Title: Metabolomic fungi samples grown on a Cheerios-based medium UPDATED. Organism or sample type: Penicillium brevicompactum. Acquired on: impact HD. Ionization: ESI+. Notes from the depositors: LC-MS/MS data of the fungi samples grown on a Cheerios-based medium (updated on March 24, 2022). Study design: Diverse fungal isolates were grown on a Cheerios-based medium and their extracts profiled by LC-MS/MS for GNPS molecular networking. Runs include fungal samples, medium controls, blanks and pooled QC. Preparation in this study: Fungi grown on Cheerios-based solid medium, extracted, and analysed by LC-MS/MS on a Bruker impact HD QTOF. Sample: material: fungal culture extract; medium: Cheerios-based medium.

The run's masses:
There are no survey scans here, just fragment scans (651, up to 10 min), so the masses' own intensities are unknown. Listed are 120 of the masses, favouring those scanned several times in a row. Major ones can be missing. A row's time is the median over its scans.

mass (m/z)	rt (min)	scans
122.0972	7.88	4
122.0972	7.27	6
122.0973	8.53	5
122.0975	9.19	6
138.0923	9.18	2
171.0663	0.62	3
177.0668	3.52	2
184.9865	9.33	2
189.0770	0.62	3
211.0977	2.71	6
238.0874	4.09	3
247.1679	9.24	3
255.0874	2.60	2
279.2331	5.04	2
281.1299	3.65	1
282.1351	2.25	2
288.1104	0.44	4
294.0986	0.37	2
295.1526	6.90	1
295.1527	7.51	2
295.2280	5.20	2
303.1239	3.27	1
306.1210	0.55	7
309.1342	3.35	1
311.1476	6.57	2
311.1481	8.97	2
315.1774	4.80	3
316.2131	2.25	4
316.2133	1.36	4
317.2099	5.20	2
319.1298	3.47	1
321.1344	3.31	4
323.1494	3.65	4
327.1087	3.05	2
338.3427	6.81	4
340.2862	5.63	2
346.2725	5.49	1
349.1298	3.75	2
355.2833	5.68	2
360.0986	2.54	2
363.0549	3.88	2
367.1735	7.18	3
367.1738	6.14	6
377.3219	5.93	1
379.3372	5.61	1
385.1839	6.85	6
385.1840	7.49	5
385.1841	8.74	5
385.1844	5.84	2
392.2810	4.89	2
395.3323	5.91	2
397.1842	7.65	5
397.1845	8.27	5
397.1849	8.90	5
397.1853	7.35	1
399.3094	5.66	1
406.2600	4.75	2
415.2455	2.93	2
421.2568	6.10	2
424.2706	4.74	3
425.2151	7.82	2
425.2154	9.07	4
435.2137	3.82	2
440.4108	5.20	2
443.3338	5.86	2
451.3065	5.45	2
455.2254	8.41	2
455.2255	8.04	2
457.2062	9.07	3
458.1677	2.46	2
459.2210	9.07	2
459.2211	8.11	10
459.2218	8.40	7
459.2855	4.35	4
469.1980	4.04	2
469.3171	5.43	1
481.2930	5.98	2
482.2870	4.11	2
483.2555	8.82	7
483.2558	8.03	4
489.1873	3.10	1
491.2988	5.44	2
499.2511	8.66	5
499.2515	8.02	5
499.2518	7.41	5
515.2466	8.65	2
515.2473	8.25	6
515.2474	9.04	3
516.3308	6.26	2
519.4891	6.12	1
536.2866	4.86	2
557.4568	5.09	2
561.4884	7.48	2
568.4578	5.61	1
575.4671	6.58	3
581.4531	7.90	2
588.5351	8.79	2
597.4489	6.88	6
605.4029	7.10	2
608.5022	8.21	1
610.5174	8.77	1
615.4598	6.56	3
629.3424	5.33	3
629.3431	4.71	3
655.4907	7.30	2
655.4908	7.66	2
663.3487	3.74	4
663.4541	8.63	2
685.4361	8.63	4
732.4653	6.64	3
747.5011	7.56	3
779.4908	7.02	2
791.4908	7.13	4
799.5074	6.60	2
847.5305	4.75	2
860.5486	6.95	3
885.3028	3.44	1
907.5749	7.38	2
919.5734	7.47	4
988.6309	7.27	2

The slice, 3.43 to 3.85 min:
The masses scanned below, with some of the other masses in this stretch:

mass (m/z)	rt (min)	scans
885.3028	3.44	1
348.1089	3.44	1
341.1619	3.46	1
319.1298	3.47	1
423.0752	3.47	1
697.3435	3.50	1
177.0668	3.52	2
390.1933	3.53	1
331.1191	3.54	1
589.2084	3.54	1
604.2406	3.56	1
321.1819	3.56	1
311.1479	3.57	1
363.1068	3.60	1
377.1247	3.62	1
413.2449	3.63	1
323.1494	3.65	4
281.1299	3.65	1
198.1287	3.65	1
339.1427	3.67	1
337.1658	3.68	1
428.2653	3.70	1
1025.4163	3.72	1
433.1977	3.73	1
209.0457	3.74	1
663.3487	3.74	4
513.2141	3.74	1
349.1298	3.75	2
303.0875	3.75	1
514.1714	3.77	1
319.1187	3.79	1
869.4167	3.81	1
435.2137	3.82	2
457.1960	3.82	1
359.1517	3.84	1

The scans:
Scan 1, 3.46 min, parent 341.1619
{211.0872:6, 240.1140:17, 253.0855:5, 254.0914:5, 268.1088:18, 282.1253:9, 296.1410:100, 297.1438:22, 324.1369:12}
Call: Tentatively aurantiomide C, CC(C)C=C1NC(=O)C(CCC(N)=O)n2c1nc1ccccc1c2=O (C18H20N4O3, [M+H]+). Class: Diazanaphthalenes.
Structure candidates for C18H20N4O3 [M+H]+, most likely first:
  aurantiomide C, CC(C)C=C1NC(=O)C(CCC(N)=O)n2c1nc1ccccc1c2=O 0.56
  something else 0.44
Peak formulas, by exact mass:
  211.0872 = C13H11N2O+
  240.1140 = C14H14N3O+
  268.1088 = C15H14N3O2+
  282.1253 = C16H16N3O2+
  296.1410 = C17H18N3O2+
  324.1369 = C18H18N3O3+

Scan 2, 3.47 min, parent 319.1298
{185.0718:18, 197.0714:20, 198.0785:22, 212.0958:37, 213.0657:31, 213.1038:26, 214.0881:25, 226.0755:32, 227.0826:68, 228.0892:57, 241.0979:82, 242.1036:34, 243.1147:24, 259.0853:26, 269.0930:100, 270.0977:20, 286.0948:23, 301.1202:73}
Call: Likely formula C16H18N2O5 ([M+H]+, ion C16H19N2O5+).
Peak formulas, by exact mass:
  185.0718 = C11H9N2O+
  197.0714 = C12H9N2O+
  198.0785 = C9H12NO4+
  213.0657 = C12H9N2O2+
  213.1038 = C13H13N2O+
  214.0881 = C13H12NO2+
  227.0826 = C13H11N2O2+
  228.0892 = C10H14NO5+
  241.0979 = C14H13N2O2+
  243.1147 = C14H15N2O2+
  269.0930 = C15H13N2O3+
  301.1202 = C16H17N2O4+

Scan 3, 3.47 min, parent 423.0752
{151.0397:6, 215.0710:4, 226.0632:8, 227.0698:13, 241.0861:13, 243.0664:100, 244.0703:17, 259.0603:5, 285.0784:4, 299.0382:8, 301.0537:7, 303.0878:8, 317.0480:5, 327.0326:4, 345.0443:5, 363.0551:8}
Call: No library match. Formula candidates: C17H20NaO9S+, score 0.12; C11H23N2O11S2+, score 0.10.

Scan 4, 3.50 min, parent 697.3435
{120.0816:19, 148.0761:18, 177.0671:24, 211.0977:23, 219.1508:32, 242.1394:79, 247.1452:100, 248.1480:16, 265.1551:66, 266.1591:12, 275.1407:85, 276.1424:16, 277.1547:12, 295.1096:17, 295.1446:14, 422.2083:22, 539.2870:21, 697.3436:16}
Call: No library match. No formula scored well. Low-mass fragments fit 120.0816 C8H10N+.

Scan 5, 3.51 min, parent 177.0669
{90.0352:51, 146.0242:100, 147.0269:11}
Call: The ion is C9H9N2O2+.
Peak formulas, by exact mass:
  90.0352 = C6H4N+

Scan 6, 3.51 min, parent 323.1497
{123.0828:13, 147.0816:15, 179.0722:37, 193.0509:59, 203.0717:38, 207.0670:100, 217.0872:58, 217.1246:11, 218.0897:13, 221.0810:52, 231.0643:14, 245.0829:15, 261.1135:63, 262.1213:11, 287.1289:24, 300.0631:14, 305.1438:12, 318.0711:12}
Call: Likely formula C17H22O6 ([M+H]+, ion C17H23O6+).
Peak formulas, by exact mass:
  147.0816 = C10H11O+
  179.0722 = C10H11O3+
  193.0509 = C10H9O4+
  203.0717 = C12H11O3+
  207.0670 = C11H11O4+
  217.0872 = C13H13O3+
  217.1246 = C14H17O2+
  221.0810 = C12H13O4+
  245.0829 = C14H13O4+
  261.1135 = C15H17O4+
  287.1289 = C17H19O4+

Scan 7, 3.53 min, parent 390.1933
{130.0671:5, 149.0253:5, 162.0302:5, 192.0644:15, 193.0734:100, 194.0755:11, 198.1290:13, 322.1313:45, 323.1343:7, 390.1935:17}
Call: Putatively Roquefortine C (C22H23N5O2, [M+H]+): C=CC(C)(C)C12CC3C(O)=NC(=Cc4cnc[nH]4)C(=O)N3C1Nc1ccccc12.
Peak formulas, by exact mass:
  130.0671 = C9H8N+
  162.0302 = C7H4N3O2+
  193.0734 = C8H9N4O2+
  198.1290 = C14H16N+
  322.1313 = C17H16N5O2+
  390.1935 = precursor

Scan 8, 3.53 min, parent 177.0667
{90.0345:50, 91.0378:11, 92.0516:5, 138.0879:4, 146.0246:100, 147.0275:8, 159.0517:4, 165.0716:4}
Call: Tentatively 3-methyl-1H-quinazoline-2,4-dione, Cn1c(=O)[nH]c2ccccc2c1=O (C9H8N2O2, [M+H]+).
Structure candidates for C9H8N2O2 [M+H]+, most likely first:
  3-methyl-1H-quinazoline-2,4-dione, Cn1c(=O)[nH]c2ccccc2c1=O 0.64
  something else 0.36
Peak formulas, by exact mass:
  90.0345 = C6H4N+

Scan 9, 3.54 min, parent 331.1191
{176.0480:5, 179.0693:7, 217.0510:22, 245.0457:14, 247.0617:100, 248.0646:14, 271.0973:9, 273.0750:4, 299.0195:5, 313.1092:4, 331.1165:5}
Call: Likely formula C18H18O6 ([M+H]+, ion C18H19O6+).
Peak formulas, by exact mass:
  217.0510 = C12H9O4+
  245.0457 = C13H9O5+
  247.0617 = C13H11O5+
  271.0973 = C16H15O4+
  313.1092 = C18H17O5+
  331.1165 = precursor

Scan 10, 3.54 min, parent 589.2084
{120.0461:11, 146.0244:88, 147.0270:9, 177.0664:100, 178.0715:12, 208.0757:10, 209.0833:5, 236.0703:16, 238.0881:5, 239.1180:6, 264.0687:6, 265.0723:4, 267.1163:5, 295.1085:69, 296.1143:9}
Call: The ion is C34H29N4O6+.
Peak formulas, by exact mass:
  120.0461 = C7H6NO+
  177.0664 = C9H9N2O2+
  238.0881 = C15H12NO2+
  239.1180 = C15H15N2O+
  264.0687 = C16H10NO3+
  267.1163 = C16H15N2O2+
  295.1085 = C17H15N2O3+

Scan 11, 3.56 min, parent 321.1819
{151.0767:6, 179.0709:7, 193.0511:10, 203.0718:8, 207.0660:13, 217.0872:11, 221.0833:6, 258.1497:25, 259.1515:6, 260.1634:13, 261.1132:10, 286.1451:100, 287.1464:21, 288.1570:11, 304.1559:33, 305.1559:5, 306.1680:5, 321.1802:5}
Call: Level 3: C17H24N2O4 | [M+H]+ | Microsphaerone C 120103 or isomer | NC(=O)c1c[nH]c(C=CCCCCCCCCC(=O)O)cc1=O Branching and double-bond position are not determined by this spectrum.
Peak formulas, by exact mass:
  258.1497 = C16H20NO2+
  286.1451 = C17H20NO3+
  304.1559 = C17H22NO4+
  321.1802 = precursor

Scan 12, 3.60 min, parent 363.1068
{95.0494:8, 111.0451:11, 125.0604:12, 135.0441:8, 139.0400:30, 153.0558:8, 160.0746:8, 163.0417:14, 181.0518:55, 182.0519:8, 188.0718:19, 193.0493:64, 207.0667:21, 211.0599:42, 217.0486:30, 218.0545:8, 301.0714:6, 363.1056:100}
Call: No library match. No formula scored well. Neutral losses: C6H10O4 to 217.0486.

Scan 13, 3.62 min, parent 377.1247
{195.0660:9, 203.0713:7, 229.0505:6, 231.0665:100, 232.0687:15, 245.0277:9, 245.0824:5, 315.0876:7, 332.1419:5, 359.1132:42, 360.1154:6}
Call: Likely formula C19H20O8 ([M+H]+, ion C19H21O8+).
Peak formulas, by exact mass:
  195.0660 = C10H11O4+
  203.0713 = C12H11O3+
  229.0505 = C13H9O4+
  231.0665 = C13H11O4+
  245.0824 = C14H13O4+
  315.0876 = C17H15O6+
  359.1132 = C19H19O7+

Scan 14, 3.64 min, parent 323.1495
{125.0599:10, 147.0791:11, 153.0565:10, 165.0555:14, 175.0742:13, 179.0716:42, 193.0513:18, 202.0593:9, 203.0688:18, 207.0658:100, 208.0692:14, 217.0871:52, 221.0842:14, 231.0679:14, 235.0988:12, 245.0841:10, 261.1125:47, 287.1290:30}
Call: Likely formula C17H22O6 ([M+H]+, ion C17H23O6+).
Peak formulas, by exact mass:
  125.0599 = C7H9O2+
  153.0565 = C8H9O3+
  165.0555 = C9H9O3+
  179.0716 = C10H11O3+
  193.0513 = C10H9O4+
  207.0658 = C11H11O4+
  217.0871 = C13H13O3+
  235.0988 = C13H15O4+
  245.0841 = C14H13O4+
  261.1125 = C15H17O4+
  287.1290 = C17H19O4+

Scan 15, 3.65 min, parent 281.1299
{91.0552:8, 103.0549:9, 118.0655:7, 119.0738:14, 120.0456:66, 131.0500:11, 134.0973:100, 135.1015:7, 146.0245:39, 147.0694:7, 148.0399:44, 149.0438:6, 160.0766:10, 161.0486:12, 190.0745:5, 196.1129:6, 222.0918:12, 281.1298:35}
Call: cyclopeptine, C17H16N2O2, [M+H]+, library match (level 2). SMILES CN1C(=O)c2ccccc2NC(=O)C1Cc1ccccc1.
Peak formulas, by exact mass:
  91.0552 = C7H7+ benzyl/tropylium
  103.0549 = C8H7+
  118.0655 = C8H8N+
  120.0456 = C7H6NO+
  131.0500 = C9H7O+
  134.0973 = C9H12N+
  148.0399 = C8H6NO2+
  160.0766 = C10H10NO+
  196.1129 = C14H14N+
  222.0918 = C15H12NO+
  281.1298 = precursor

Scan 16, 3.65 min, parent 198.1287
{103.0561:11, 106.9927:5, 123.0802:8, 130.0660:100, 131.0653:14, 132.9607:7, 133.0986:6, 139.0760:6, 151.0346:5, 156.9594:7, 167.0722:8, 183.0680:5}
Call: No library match. Formula candidates: C14H16N+, score 0.80. Top candidate: [M+H]+ of C14H15N. Assuming C14H16N+: peaks explained: 130.0660 C9H8N+, 103.0561 C8H7+. Neutral losses: C5H8 to 130.0660.

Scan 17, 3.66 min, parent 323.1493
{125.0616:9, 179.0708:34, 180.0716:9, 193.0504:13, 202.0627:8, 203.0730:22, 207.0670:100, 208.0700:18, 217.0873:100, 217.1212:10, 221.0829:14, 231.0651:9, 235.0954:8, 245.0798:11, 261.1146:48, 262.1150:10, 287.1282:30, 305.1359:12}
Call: Likely formula C17H22O6 ([M+H]+, ion C17H23O6+).
Peak formulas, by exact mass:
  125.0616 = C7H9O2+
  179.0708 = C10H11O3+
  193.0504 = C10H9O4+
  203.0730 = C12H11O3+
  207.0670 = C11H11O4+
  217.0873 = C13H13O3+
  221.0829 = C12H13O4+
  261.1146 = C15H17O4+
  287.1282 = C17H19O4+

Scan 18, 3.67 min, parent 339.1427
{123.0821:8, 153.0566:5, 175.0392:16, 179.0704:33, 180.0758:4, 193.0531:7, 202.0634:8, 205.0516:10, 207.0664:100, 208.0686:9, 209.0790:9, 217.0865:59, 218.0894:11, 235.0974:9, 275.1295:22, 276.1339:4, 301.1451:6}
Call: Ion formula probably C17H23O7+. This ion alone may not settle the call.
Peak formulas, by exact mass:
  123.0821 = C8H11O+
  153.0566 = C8H9O3+
  175.0392 = C10H7O3+
  179.0704 = C10H11O3+
  205.0516 = C11H9O4+
  207.0664 = C11H11O4+
  217.0865 = C13H13O3+
  235.0974 = C13H15O4+
  275.1295 = C16H19O4+

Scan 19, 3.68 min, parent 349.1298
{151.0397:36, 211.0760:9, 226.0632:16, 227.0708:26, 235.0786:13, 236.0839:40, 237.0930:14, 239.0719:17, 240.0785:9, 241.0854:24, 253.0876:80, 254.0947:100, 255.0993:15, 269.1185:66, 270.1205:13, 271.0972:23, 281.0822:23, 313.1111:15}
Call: Ion formula probably C18H21O7+.
Peak formulas, by exact mass:
  151.0397 = C8H7O3+
  211.0760 = C14H11O2+
  227.0708 = C14H11O3+
  235.0786 = C16H11O2+
  237.0930 = C16H13O2+
  239.0719 = C15H11O3+
  253.0876 = C16H13O3+
  269.1185 = C17H17O3+
  271.0972 = C16H15O4+
  281.0822 = C17H13O4+
  313.1111 = C18H17O5+

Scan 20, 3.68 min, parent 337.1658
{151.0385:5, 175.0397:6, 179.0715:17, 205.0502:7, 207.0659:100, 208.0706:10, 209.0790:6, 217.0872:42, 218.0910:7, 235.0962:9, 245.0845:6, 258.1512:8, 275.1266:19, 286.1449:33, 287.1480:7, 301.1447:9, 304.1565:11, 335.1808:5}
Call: Ion formula probably C18H25O6+.
Peak formulas, by exact mass:
  175.0397 = C10H7O3+
  179.0715 = C10H11O3+
  205.0502 = C11H9O4+
  207.0659 = C11H11O4+
  217.0872 = C13H13O3+
  235.0962 = C13H15O4+
  301.1447 = C18H21O4+

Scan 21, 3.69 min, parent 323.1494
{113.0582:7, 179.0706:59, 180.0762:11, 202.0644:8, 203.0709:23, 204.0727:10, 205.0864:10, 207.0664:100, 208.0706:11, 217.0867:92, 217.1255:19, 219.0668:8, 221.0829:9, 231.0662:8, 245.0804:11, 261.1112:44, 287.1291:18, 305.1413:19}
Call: Likely formula C17H22O6 ([M+H]+, ion C17H23O6+).
Peak formulas, by exact mass:
  179.0706 = C10H11O3+
  203.0709 = C12H11O3+
  205.0864 = C12H13O3+
  207.0664 = C11H11O4+
  217.0867 = C13H13O3+
  219.0668 = C12H11O4+
  221.0829 = C12H13O4+
  287.1291 = C17H19O4+
  305.1413 = C17H21O5+

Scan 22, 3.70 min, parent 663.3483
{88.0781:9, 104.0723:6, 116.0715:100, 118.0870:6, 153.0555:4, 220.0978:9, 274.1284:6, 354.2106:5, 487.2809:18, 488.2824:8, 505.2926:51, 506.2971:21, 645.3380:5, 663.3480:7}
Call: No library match. Formula candidates: C41H47N2O6+, score 0.09. Low-mass fragments fit 118.0870 C5H12NO2+, 116.0715 C5H10NO2+, 104.0723 C4H10NO2+.

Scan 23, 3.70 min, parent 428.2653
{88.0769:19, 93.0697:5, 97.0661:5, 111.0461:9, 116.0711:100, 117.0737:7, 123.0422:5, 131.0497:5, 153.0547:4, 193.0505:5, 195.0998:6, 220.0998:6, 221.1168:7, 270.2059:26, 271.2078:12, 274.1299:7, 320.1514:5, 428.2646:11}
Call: Ion formula probably C22H38NO7+.
Peak formulas, by exact mass:
  88.0769 = C4H10NO+
  93.0697 = C7H9+
  97.0661 = C6H9O+
  111.0461 = C6H7O2+
  116.0711 = C5H10NO2+
  131.0497 = C9H7O+
  153.0547 = C8H9O3+
  193.0505 = C10H9O4+
  220.0998 = C12H14NO3+
  270.2059 = C15H28NO3+
  274.1299 = C12H20NO6+
  428.2646 = precursor

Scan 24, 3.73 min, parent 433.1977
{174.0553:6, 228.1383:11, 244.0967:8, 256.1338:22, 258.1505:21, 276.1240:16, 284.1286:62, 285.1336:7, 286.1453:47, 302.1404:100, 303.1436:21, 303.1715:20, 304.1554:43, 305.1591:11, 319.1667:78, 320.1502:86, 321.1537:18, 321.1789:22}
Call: Likely formula C22H28N2O7 ([M+H]+, ion C22H29N2O7+).
Peak formulas, by exact mass:
  174.0553 = C10H8NO2+
  228.1383 = C15H18NO+
  244.0967 = C14H14NO3+
  256.1338 = C16H18NO2+
  258.1505 = C16H20NO2+
  276.1240 = C15H18NO4+
  284.1286 = C17H18NO3+
  286.1453 = C17H20NO3+
  302.1404 = C17H20NO4+
  303.1715 = C17H23N2O3+
  304.1554 = C17H22NO4+
  319.1667 = C17H23N2O4+
  320.1502 = C17H22NO5+

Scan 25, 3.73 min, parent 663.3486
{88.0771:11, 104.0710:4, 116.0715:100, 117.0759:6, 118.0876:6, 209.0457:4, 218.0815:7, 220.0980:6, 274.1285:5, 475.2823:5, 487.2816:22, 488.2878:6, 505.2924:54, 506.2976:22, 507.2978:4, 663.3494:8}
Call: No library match. Formula candidates: C34H51N2O11+, score 0.26. Low-mass fragments fit 118.0876 C5H12NO2+, 116.0715 C5H10NO2+, 88.0771 C4H10NO+.

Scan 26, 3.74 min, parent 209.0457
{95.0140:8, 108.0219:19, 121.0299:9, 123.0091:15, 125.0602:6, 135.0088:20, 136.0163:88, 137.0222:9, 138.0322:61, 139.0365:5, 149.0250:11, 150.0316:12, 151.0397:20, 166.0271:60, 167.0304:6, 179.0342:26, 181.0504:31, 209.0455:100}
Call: The ion is C10H9O5+.
Peak formulas, by exact mass:
  95.0140 = C5H3O2+
  121.0299 = C7H5O2+
  125.0602 = C7H9O2+
  149.0250 = C8H5O3+
  151.0397 = C8H7O3+
  179.0342 = C9H7O4+
  181.0504 = C9H9O4+
  209.0455 = precursor

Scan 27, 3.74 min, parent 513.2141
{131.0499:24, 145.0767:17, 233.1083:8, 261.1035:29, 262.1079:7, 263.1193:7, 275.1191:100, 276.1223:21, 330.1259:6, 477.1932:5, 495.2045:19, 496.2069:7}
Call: Likely formula C29H28N4O5 ([M+H]+, ion C29H29N4O5+).
Peak formulas, by exact mass:
  131.0499 = C9H7O+
  145.0767 = C9H9N2+
  233.1083 = C16H13N2+
  261.1035 = C17H13N2O+
  263.1193 = C17H15N2O+
  275.1191 = C18H15N2O+
  330.1259 = C20H16N3O2+
  477.1932 = C29H25N4O3+
  495.2045 = C29H27N4O4+

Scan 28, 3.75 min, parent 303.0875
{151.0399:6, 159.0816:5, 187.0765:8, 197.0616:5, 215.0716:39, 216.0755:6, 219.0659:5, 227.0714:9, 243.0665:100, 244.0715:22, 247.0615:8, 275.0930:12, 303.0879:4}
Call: Likely formula C16H14O6 ([M+H]+, ion C16H15O6+).
Peak formulas, by exact mass:
  151.0399 = C8H7O3+
  159.0816 = C11H11O+
  187.0765 = C12H11O2+
  197.0616 = C13H9O2+
  215.0716 = C13H11O3+
  219.0659 = C12H11O4+
  227.0714 = C14H11O3+
  243.0665 = C14H11O4+
  247.0615 = C13H11O5+
  275.0930 = C15H15O5+
  303.0879 = precursor

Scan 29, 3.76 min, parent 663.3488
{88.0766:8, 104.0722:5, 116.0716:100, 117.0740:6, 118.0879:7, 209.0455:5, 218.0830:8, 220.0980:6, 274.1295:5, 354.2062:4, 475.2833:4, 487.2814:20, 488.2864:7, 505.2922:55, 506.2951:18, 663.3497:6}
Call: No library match. No formula scored well. Low-mass fragments fit 118.0879 C5H12NO2+, 116.0716 C5H10NO2+, 104.0722 C4H10NO2+, 88.0766 C4H10NO+.

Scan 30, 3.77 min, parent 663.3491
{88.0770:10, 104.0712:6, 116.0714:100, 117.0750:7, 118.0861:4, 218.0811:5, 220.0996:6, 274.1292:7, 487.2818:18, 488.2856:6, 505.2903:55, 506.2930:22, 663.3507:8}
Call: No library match. No formula scored well. Low-mass fragments fit 116.0714 C5H10NO2+, 104.0712 C4H10NO2+, 88.0770 C4H10NO+.

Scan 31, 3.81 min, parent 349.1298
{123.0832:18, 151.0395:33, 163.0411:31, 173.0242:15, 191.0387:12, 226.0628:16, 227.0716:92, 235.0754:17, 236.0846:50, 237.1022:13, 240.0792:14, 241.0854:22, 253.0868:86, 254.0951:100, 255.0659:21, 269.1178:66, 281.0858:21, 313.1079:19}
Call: Ion formula probably C18H21O7+.
Peak formulas, by exact mass:
  151.0395 = C8H7O3+
  163.0411 = C9H7O3+
  227.0716 = C14H11O3+
  235.0754 = C16H11O2+
  253.0868 = C16H13O3+
  255.0659 = C15H11O4+
  269.1178 = C17H17O3+
  313.1079 = C18H17O5+

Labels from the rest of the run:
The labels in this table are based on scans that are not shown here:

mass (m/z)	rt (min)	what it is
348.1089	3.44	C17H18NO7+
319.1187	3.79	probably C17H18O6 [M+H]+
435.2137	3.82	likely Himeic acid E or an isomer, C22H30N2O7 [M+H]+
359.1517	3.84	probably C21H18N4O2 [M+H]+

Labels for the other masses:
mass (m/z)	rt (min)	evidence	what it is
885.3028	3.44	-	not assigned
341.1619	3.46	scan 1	tentatively aurantiomide C, C18H20N4O3 [M+H]+
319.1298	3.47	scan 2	probably C16H18N2O5 [M+H]+
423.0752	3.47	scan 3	not assigned
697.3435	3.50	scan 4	not assigned
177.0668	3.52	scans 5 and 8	tentatively 3-methyl-1H-quinazoline-2,4-dione, C9H8N2O2 [M+H]+
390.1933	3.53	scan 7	putatively Roquefortine C, C22H23N5O2 [M+H]+
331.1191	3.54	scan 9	probably C18H18O6 [M+H]+
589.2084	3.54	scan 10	C34H29N4O6+
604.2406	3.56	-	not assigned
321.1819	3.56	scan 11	tentatively Microsphaerone C 120103 or an isomer, C17H24N2O4 [M+H]+
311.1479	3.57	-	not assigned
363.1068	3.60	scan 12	not assigned
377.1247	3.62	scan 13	probably C19H20O8 [M+H]+
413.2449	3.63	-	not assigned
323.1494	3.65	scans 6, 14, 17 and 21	probably C17H22O6 [M+H]+
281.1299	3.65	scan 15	putatively cyclopeptine, C17H16N2O2 [M+H]+
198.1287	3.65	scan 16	not assigned
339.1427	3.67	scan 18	tentatively C17H23O7+
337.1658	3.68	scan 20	tentatively C18H25O6+
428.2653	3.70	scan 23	tentatively C22H38NO7+
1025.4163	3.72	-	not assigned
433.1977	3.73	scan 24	probably C22H28N2O7 [M+H]+
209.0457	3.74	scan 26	C10H9O5+
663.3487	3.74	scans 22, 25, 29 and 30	not assigned
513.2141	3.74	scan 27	probably C29H28N4O5 [M+H]+
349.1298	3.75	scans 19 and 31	tentatively C18H21O7+
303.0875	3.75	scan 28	probably C16H14O6 [M+H]+
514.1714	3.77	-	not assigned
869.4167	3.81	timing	probably [2M+H]+ of the molecule that gives 435.2137 (likely Himeic acid E or an isomer)
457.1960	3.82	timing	probably [M+Na]+ of the molecule that gives 435.2137 (likely Himeic acid E or an isomer)

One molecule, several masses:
- At 3.82 min, 3 masses probably come from one molecule, likely Himeic acid E or an isomer (C22H30N2O7): 435.2137 [M+H]+, 457.1960 [M+Na]+ and 869.4167 [2M+H]+.